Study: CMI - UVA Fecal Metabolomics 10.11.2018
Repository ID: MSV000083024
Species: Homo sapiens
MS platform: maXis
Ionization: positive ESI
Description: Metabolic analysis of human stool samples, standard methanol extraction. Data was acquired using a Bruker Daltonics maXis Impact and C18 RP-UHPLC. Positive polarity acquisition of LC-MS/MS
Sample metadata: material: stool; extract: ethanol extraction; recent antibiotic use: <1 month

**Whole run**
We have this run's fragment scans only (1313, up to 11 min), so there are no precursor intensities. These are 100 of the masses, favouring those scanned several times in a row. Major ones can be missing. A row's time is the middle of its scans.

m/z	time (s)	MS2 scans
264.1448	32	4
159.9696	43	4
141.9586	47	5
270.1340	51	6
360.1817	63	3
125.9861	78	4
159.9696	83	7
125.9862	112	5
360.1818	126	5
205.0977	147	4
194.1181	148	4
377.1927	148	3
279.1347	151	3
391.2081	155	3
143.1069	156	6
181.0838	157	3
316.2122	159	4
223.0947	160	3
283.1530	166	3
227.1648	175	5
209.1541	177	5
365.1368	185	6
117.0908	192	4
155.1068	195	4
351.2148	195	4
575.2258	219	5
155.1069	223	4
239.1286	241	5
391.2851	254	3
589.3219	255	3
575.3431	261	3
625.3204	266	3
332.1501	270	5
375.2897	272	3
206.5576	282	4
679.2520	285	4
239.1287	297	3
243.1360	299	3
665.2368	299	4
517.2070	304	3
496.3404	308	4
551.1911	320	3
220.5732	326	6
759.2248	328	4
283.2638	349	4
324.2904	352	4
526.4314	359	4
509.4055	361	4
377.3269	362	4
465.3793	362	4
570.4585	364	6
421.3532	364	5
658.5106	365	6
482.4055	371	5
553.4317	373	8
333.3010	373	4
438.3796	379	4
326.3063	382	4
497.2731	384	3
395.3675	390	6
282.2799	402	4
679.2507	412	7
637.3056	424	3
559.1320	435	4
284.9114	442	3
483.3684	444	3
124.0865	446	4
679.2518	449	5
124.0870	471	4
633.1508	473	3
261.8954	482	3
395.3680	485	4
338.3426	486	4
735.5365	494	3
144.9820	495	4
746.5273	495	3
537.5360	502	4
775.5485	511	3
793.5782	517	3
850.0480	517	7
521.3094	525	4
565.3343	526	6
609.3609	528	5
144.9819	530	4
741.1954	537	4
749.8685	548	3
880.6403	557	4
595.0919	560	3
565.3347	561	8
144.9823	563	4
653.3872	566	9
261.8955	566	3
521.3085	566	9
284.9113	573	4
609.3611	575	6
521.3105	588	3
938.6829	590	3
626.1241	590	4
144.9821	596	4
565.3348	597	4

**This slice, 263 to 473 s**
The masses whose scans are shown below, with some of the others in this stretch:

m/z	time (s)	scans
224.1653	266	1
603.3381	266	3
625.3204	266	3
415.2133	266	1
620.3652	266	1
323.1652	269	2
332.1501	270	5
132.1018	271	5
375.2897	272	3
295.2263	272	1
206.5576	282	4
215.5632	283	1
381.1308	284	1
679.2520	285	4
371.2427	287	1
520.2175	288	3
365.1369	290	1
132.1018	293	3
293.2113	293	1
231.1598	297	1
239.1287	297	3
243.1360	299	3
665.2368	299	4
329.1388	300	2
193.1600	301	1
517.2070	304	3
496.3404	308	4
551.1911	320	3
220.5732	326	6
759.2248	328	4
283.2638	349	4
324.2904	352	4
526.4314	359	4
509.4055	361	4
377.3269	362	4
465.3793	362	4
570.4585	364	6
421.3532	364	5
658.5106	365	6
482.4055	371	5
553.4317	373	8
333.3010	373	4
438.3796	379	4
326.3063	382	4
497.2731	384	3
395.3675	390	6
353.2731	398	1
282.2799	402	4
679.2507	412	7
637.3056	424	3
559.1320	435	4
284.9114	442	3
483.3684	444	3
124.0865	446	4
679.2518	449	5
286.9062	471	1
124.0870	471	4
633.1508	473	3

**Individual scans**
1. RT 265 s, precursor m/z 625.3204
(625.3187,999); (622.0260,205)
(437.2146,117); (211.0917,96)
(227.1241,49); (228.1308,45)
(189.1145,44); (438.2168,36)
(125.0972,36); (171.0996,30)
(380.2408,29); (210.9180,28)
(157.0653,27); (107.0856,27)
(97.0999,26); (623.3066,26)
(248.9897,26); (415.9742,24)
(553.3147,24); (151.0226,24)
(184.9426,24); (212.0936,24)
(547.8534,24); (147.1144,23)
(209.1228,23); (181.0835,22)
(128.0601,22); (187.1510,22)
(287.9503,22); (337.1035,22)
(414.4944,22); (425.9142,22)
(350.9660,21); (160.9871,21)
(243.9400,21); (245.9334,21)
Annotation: Best ion formula, uncertain: C30H50NaO12+. A better scan would help confirm this.

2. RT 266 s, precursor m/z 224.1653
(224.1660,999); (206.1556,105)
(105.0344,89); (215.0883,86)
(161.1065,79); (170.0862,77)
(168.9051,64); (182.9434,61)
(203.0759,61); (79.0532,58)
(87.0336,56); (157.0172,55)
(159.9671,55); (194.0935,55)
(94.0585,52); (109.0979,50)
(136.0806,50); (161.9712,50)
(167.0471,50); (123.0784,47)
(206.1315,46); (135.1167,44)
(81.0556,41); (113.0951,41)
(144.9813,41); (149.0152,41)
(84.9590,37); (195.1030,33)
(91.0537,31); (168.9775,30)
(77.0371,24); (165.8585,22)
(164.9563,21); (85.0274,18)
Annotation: Best ion formula, uncertain: C13H22NO2+.

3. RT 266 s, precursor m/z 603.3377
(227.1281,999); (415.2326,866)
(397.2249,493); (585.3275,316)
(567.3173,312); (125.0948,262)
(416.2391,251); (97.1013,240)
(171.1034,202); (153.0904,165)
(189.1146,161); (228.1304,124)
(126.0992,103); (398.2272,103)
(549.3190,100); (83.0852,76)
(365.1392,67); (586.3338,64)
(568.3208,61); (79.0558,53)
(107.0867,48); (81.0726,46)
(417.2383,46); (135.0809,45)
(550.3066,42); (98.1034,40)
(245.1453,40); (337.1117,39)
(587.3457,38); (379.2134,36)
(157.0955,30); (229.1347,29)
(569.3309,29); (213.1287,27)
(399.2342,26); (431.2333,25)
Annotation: Best ion formula, uncertain: C30H51O12+.
Peak formulas, by exact mass: 585.3275 C30H49O11+ | 567.3173 C30H47O10+ | 416.2391 C21H36O8+• | 415.2326 C21H35O8+ | 397.2249 C21H33O7+ | 227.1281 C12H19O4+ | 153.0904 C9H13O2+ | 135.0809 C9H11O+ | 107.0867 C8H11+ | 97.1013 C7H13+ | 83.0852 C6H11+

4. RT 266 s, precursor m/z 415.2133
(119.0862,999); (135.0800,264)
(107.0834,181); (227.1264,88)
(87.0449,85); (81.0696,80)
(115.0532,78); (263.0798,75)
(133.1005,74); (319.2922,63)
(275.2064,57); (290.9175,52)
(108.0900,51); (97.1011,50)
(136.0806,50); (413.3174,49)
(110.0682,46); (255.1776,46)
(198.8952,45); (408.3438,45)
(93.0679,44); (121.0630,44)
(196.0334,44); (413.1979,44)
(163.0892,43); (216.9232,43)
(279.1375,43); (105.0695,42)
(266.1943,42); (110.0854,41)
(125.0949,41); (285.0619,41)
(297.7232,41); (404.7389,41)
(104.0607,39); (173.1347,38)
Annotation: Best ion formula, uncertain: C24H31O6+.
Possible structures (probability): 0.14 Dimethyldibenzylidene sorbitol, Cc1ccc(C2OC3COC(c4ccc(C)c(C)c4)OC3C(C(O)CO)O2)cc1C as [M+H]+ | 0.04 COCC(Cc1ccc(OC)c(OC)c1)C(COC)Cc1cc(OC)c2c(c1)OCO2 as [M+H-H2O]+ | 0.82 not listed
Peak formulas, by exact mass: 279.1375 C19H19O2+ | 227.1264 C12H19O4+ | 135.0800 C9H11O+ | 133.1005 C10H13+ | 125.0949 C8H13O+ | 119.0862 C9H11+ | 115.0532 C9H7+ | 105.0695 C8H9+ | 97.1011 C7H13+ | 87.0449 C4H7O2+ | 81.0696 C6H9+

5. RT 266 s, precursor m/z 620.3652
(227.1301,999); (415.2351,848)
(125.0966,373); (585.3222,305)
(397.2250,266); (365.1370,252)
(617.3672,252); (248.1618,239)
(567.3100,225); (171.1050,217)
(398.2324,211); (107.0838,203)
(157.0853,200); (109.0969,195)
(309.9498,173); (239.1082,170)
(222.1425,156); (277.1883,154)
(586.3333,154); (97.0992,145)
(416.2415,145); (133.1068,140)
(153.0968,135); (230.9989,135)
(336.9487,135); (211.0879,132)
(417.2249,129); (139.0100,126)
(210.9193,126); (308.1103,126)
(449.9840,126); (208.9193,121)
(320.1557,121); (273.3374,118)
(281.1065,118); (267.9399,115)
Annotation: Best ion formula, uncertain: C30H54NO12+.
Peak formulas, by exact mass: 586.3333 C30H50O11+• | 416.2415 C21H36O8+• | 415.2351 C21H35O8+ | 398.2324 C21H34O7+• | 397.2250 C21H33O7+ | 320.1557 C25H20+• | 281.1065 C17H15NO3+• | 239.1082 C16H15O2+ | 227.1301 C15H17NO+• | 171.1050 C12H13N+• | 157.0853 C8H13O3+ | 125.0966 C8H13O+

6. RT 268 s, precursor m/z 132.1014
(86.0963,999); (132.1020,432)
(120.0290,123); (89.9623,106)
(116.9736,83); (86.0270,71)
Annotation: C6H14NO2+; most likely C6H13NO2 as [M+H]+. No structure assigned. Likely class: Carboxylic acids and derivatives.
Peak formulas, by exact mass: 132.1020 precursor | 86.0963 C5H12N+

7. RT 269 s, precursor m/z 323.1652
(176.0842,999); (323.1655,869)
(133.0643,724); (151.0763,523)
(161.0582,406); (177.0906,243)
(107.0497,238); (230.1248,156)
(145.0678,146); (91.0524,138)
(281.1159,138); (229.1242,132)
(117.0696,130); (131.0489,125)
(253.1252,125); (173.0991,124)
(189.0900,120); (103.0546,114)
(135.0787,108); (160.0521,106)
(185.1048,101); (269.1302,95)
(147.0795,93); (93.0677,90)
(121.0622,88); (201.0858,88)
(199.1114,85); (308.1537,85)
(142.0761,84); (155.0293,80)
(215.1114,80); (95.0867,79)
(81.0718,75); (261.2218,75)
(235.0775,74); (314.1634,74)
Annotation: Best ion formula, uncertain: C21H23O3+.
Peak formulas, by exact mass: 323.1655 precursor | 281.1159 C18H17O3+ | 199.1114 C14H15O+ | 189.0900 C12H13O2+ | 177.0906 C11H13O2+ | 176.0842 C11H12O2+• | 160.0521 C10H8O2+• | 151.0763 C9H11O2+ | 147.0795 C10H11O+ | 133.0643 C9H9O+ | 131.0489 C9H7O+ | 117.0696 C9H9+ | 107.0497 C7H7O+ | 103.0546 C8H7+ | 95.0867 C7H11+

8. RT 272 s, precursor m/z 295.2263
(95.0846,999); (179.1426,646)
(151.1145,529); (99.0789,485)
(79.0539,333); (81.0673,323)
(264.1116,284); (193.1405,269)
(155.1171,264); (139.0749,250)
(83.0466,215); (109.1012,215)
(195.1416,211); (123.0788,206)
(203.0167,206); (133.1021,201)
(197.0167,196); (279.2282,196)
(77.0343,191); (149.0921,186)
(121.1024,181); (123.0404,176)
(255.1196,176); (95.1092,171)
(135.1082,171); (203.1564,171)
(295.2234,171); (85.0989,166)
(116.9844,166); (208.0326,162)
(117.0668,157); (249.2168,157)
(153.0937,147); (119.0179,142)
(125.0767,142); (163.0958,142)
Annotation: Ion formula C18H31O3+; adduct and structure open. Some main peaks are unassigned, so the spectrum may be mixed.

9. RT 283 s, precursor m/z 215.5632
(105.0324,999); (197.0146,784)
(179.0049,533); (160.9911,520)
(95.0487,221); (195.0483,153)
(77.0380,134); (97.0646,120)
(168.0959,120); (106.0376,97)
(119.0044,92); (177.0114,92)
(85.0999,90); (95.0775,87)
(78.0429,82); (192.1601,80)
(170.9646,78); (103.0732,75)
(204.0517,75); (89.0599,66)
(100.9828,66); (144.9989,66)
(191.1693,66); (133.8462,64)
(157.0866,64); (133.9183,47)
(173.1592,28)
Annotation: No formula scored well. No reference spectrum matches.

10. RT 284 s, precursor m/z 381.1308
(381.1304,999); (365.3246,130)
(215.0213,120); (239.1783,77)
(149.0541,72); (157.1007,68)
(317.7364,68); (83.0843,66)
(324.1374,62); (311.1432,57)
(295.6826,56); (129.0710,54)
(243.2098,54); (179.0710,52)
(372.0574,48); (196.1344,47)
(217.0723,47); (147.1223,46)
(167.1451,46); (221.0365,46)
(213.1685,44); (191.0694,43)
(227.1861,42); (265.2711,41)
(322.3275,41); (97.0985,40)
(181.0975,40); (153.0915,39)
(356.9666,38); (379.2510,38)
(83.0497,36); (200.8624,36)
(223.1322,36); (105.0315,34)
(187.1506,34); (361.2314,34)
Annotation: Best ion formula, uncertain: C20H22NaO6+. A better scan would help confirm this.

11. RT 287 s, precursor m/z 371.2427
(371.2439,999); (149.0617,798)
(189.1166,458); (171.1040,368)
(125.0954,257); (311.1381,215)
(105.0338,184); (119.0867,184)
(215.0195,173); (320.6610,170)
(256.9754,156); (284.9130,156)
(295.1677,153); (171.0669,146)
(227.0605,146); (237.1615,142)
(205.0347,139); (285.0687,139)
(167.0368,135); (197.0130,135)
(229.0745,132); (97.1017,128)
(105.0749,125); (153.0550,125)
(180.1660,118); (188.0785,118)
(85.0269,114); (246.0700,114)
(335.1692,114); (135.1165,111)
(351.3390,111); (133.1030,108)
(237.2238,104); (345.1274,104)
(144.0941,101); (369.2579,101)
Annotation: Best ion formula, uncertain: C20H35O6+. A better scan would help confirm this. Some main peaks are unassigned, so the spectrum may be mixed.

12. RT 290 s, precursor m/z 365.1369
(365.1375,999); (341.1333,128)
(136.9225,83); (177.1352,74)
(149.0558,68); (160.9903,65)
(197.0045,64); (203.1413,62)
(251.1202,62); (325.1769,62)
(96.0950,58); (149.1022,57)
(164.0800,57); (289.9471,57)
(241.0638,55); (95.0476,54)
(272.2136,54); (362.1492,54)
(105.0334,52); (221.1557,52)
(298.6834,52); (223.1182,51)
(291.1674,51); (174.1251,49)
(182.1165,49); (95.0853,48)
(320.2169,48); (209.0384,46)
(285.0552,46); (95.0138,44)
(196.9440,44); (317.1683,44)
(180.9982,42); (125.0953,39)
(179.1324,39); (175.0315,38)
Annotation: Best ion formula, uncertain: C20H22NaO5+. A better scan would help confirm this.

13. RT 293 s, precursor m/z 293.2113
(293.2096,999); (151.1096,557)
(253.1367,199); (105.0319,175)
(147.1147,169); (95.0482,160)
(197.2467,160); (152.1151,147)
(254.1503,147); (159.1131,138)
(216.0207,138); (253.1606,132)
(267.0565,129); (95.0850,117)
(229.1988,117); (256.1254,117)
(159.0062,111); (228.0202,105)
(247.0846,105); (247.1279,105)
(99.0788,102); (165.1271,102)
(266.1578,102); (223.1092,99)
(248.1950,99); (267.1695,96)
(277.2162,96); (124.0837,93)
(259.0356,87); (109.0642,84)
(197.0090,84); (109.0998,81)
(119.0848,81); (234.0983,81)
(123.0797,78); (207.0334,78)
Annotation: Ion formula C18H29O3+; adduct and structure open. A better scan would help confirm this. Some main peaks are unassigned, so the spectrum may be mixed.

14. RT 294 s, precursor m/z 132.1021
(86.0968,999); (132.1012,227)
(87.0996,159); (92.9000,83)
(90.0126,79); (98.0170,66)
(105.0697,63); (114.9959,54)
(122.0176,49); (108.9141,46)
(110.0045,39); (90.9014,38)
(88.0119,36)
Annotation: C6H14NO2+; most likely C6H13NO2 as [M+H]+. No structure assigned. A better scan would help confirm this.
Possible structures for C6H13NO2 [M+H]+ (probability): 0.25 Leucine, CC(C)CC(N)C(=O)O | 0.03 Isoleucine, CCC(C)C(N)C(=O)O | 0.72 not listed
Peak formulas, by exact mass: 132.1012 precursor | 86.0968 C5H12N+

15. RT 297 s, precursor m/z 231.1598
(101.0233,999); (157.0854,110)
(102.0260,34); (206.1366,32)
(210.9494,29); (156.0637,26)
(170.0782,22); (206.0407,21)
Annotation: C12H23O4+; most likely C12H22O4 as [M+H]+. No structure assigned. A better scan would help confirm this.
Possible structures for C12H22O4 [M+H]+ (probability): 0.43 Dibutyl succinate, CCCCOC(=O)CCC(=O)OCCCC | 0.07 Diisobutyl succinate, CC(C)COC(=O)CCC(=O)OCC(C)C | 0.06 4-octoxy-4-oxobutanoic acid, CCCCCCCCOC(=O)CCC(=O)O | 0.44 not listed
Peak formulas, by exact mass: 157.0854 C8H13O3+ | 101.0233 C4H5O3+

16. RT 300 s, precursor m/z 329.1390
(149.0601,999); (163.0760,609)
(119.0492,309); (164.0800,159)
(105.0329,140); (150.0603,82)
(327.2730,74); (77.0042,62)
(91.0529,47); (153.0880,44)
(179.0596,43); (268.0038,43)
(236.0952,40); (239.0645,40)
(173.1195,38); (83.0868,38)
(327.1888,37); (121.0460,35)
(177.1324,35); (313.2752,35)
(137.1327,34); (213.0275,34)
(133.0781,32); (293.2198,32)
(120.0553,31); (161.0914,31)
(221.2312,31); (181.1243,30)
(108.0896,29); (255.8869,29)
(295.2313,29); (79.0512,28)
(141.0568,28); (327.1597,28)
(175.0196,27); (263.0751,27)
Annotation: C19H21O5+; most likely C19H20O5 as [M+H]+. No structure assigned. A better scan would help confirm this.
Peak formulas, by exact mass: 163.0760 C10H11O2+ | 149.0601 C9H9O2+ | 119.0492 C8H7O+ | 105.0329 C7H5O+

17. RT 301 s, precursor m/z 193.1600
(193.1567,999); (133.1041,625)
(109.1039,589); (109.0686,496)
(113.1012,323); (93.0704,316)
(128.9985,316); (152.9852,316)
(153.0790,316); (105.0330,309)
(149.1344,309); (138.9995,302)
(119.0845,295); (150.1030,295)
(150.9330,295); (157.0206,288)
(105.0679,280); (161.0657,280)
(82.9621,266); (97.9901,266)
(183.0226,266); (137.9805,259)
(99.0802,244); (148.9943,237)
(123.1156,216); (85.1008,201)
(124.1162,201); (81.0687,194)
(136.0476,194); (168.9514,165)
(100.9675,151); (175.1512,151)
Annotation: Fragments with one fitting formula: 93.0704 C7H9+, 85.1008 C6H13+. No formula scored well. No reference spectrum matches.

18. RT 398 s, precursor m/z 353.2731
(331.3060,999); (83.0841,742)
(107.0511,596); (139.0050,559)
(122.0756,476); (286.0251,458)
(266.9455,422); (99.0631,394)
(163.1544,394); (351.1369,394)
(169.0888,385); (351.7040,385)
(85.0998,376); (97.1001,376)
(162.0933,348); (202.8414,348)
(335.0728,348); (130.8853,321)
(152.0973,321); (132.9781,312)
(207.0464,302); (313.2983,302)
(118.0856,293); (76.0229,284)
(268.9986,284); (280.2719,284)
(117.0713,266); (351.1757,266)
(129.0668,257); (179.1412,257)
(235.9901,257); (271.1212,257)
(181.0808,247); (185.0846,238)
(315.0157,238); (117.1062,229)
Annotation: Fragments with one fitting formula: 163.1544 C6H19N4O+, 118.0856 C5H12NO2+, 97.1001 C7H13+. No formula scored well. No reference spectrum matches.

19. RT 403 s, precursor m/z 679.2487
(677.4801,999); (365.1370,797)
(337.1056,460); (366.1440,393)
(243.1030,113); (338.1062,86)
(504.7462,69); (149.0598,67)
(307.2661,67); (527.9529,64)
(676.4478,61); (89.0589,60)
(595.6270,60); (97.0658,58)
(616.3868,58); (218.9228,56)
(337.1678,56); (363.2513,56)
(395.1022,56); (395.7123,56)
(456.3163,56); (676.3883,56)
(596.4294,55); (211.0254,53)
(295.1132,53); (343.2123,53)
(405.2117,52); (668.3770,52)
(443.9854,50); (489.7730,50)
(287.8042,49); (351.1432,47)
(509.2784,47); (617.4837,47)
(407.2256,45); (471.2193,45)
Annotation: Fragments with one fitting formula: 97.0658 C6H9O+, 89.0589 C4H9O2+. No formula scored well. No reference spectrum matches.

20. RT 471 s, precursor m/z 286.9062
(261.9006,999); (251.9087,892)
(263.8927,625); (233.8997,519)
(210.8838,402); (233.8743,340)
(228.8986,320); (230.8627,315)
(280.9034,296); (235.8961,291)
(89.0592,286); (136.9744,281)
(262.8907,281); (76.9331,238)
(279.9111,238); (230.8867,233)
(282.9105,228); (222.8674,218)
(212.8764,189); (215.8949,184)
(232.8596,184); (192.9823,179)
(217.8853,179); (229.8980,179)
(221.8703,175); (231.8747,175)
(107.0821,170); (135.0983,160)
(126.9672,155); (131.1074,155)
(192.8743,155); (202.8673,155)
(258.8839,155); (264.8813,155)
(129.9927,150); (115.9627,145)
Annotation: No formula scored well. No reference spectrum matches.

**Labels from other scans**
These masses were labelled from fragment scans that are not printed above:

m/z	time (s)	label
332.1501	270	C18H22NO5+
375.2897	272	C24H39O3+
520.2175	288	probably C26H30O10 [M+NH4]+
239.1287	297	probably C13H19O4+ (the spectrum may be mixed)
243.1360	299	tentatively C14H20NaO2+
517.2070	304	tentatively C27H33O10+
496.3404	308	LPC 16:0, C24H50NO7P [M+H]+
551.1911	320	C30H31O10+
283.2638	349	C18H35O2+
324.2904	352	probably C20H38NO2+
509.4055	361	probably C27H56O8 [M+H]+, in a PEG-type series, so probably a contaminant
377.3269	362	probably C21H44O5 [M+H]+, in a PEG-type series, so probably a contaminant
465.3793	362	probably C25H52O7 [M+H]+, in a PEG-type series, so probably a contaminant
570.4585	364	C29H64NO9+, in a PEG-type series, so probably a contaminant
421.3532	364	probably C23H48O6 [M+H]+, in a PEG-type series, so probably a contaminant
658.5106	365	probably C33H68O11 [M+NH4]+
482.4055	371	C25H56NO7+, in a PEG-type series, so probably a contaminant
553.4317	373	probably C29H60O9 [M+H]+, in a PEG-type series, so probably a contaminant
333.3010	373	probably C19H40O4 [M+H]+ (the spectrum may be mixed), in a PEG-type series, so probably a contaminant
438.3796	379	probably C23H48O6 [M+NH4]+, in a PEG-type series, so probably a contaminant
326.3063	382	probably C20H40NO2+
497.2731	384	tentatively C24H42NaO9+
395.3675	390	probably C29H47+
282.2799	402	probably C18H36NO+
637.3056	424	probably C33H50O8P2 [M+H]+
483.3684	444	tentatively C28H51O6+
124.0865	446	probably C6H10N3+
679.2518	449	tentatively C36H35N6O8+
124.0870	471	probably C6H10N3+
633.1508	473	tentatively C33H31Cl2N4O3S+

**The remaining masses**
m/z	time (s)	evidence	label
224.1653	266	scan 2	tentatively C13H22NO2+
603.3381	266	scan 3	tentatively C30H51O12+
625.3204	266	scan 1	tentatively C30H50NaO12+
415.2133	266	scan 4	tentatively C24H31O6+
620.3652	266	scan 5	tentatively C30H54NO12+
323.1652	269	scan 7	tentatively C21H23O3+
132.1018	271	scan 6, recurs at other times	probably C6H13NO2 [M+H]+ (perhaps background, or a peak's tail)
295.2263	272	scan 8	probably C18H31O3+ (the spectrum may be mixed)
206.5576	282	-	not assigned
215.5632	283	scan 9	not assigned
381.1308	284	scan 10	tentatively C20H22NaO6+
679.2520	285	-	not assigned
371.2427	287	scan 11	tentatively C20H35O6+ (the spectrum may be mixed)
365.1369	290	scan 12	tentatively C20H22NaO5+
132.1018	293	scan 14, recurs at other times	probably C6H13NO2 [M+H]+ (perhaps background, or a peak's tail)
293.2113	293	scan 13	probably C18H29O3+ (the spectrum may be mixed)
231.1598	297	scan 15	probably C12H22O4 [M+H]+
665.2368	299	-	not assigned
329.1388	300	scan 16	probably C19H20O5 [M+H]+
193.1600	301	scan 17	not assigned
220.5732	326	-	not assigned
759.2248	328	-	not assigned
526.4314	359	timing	probably [M+NH4]+ of the molecule that gives 509.4055 (C27H56O8), in a PEG-type series, so probably a contaminant
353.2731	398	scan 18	not assigned
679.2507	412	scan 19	not assigned
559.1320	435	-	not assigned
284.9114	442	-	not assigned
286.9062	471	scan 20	not assigned

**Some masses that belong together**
- At 361 s, 2 masses probably come from one molecule, C27H56O8, in a PEG-type series, so probably a contaminant: 509.4055 [M+H]+ and 526.4314 [M+NH4]+.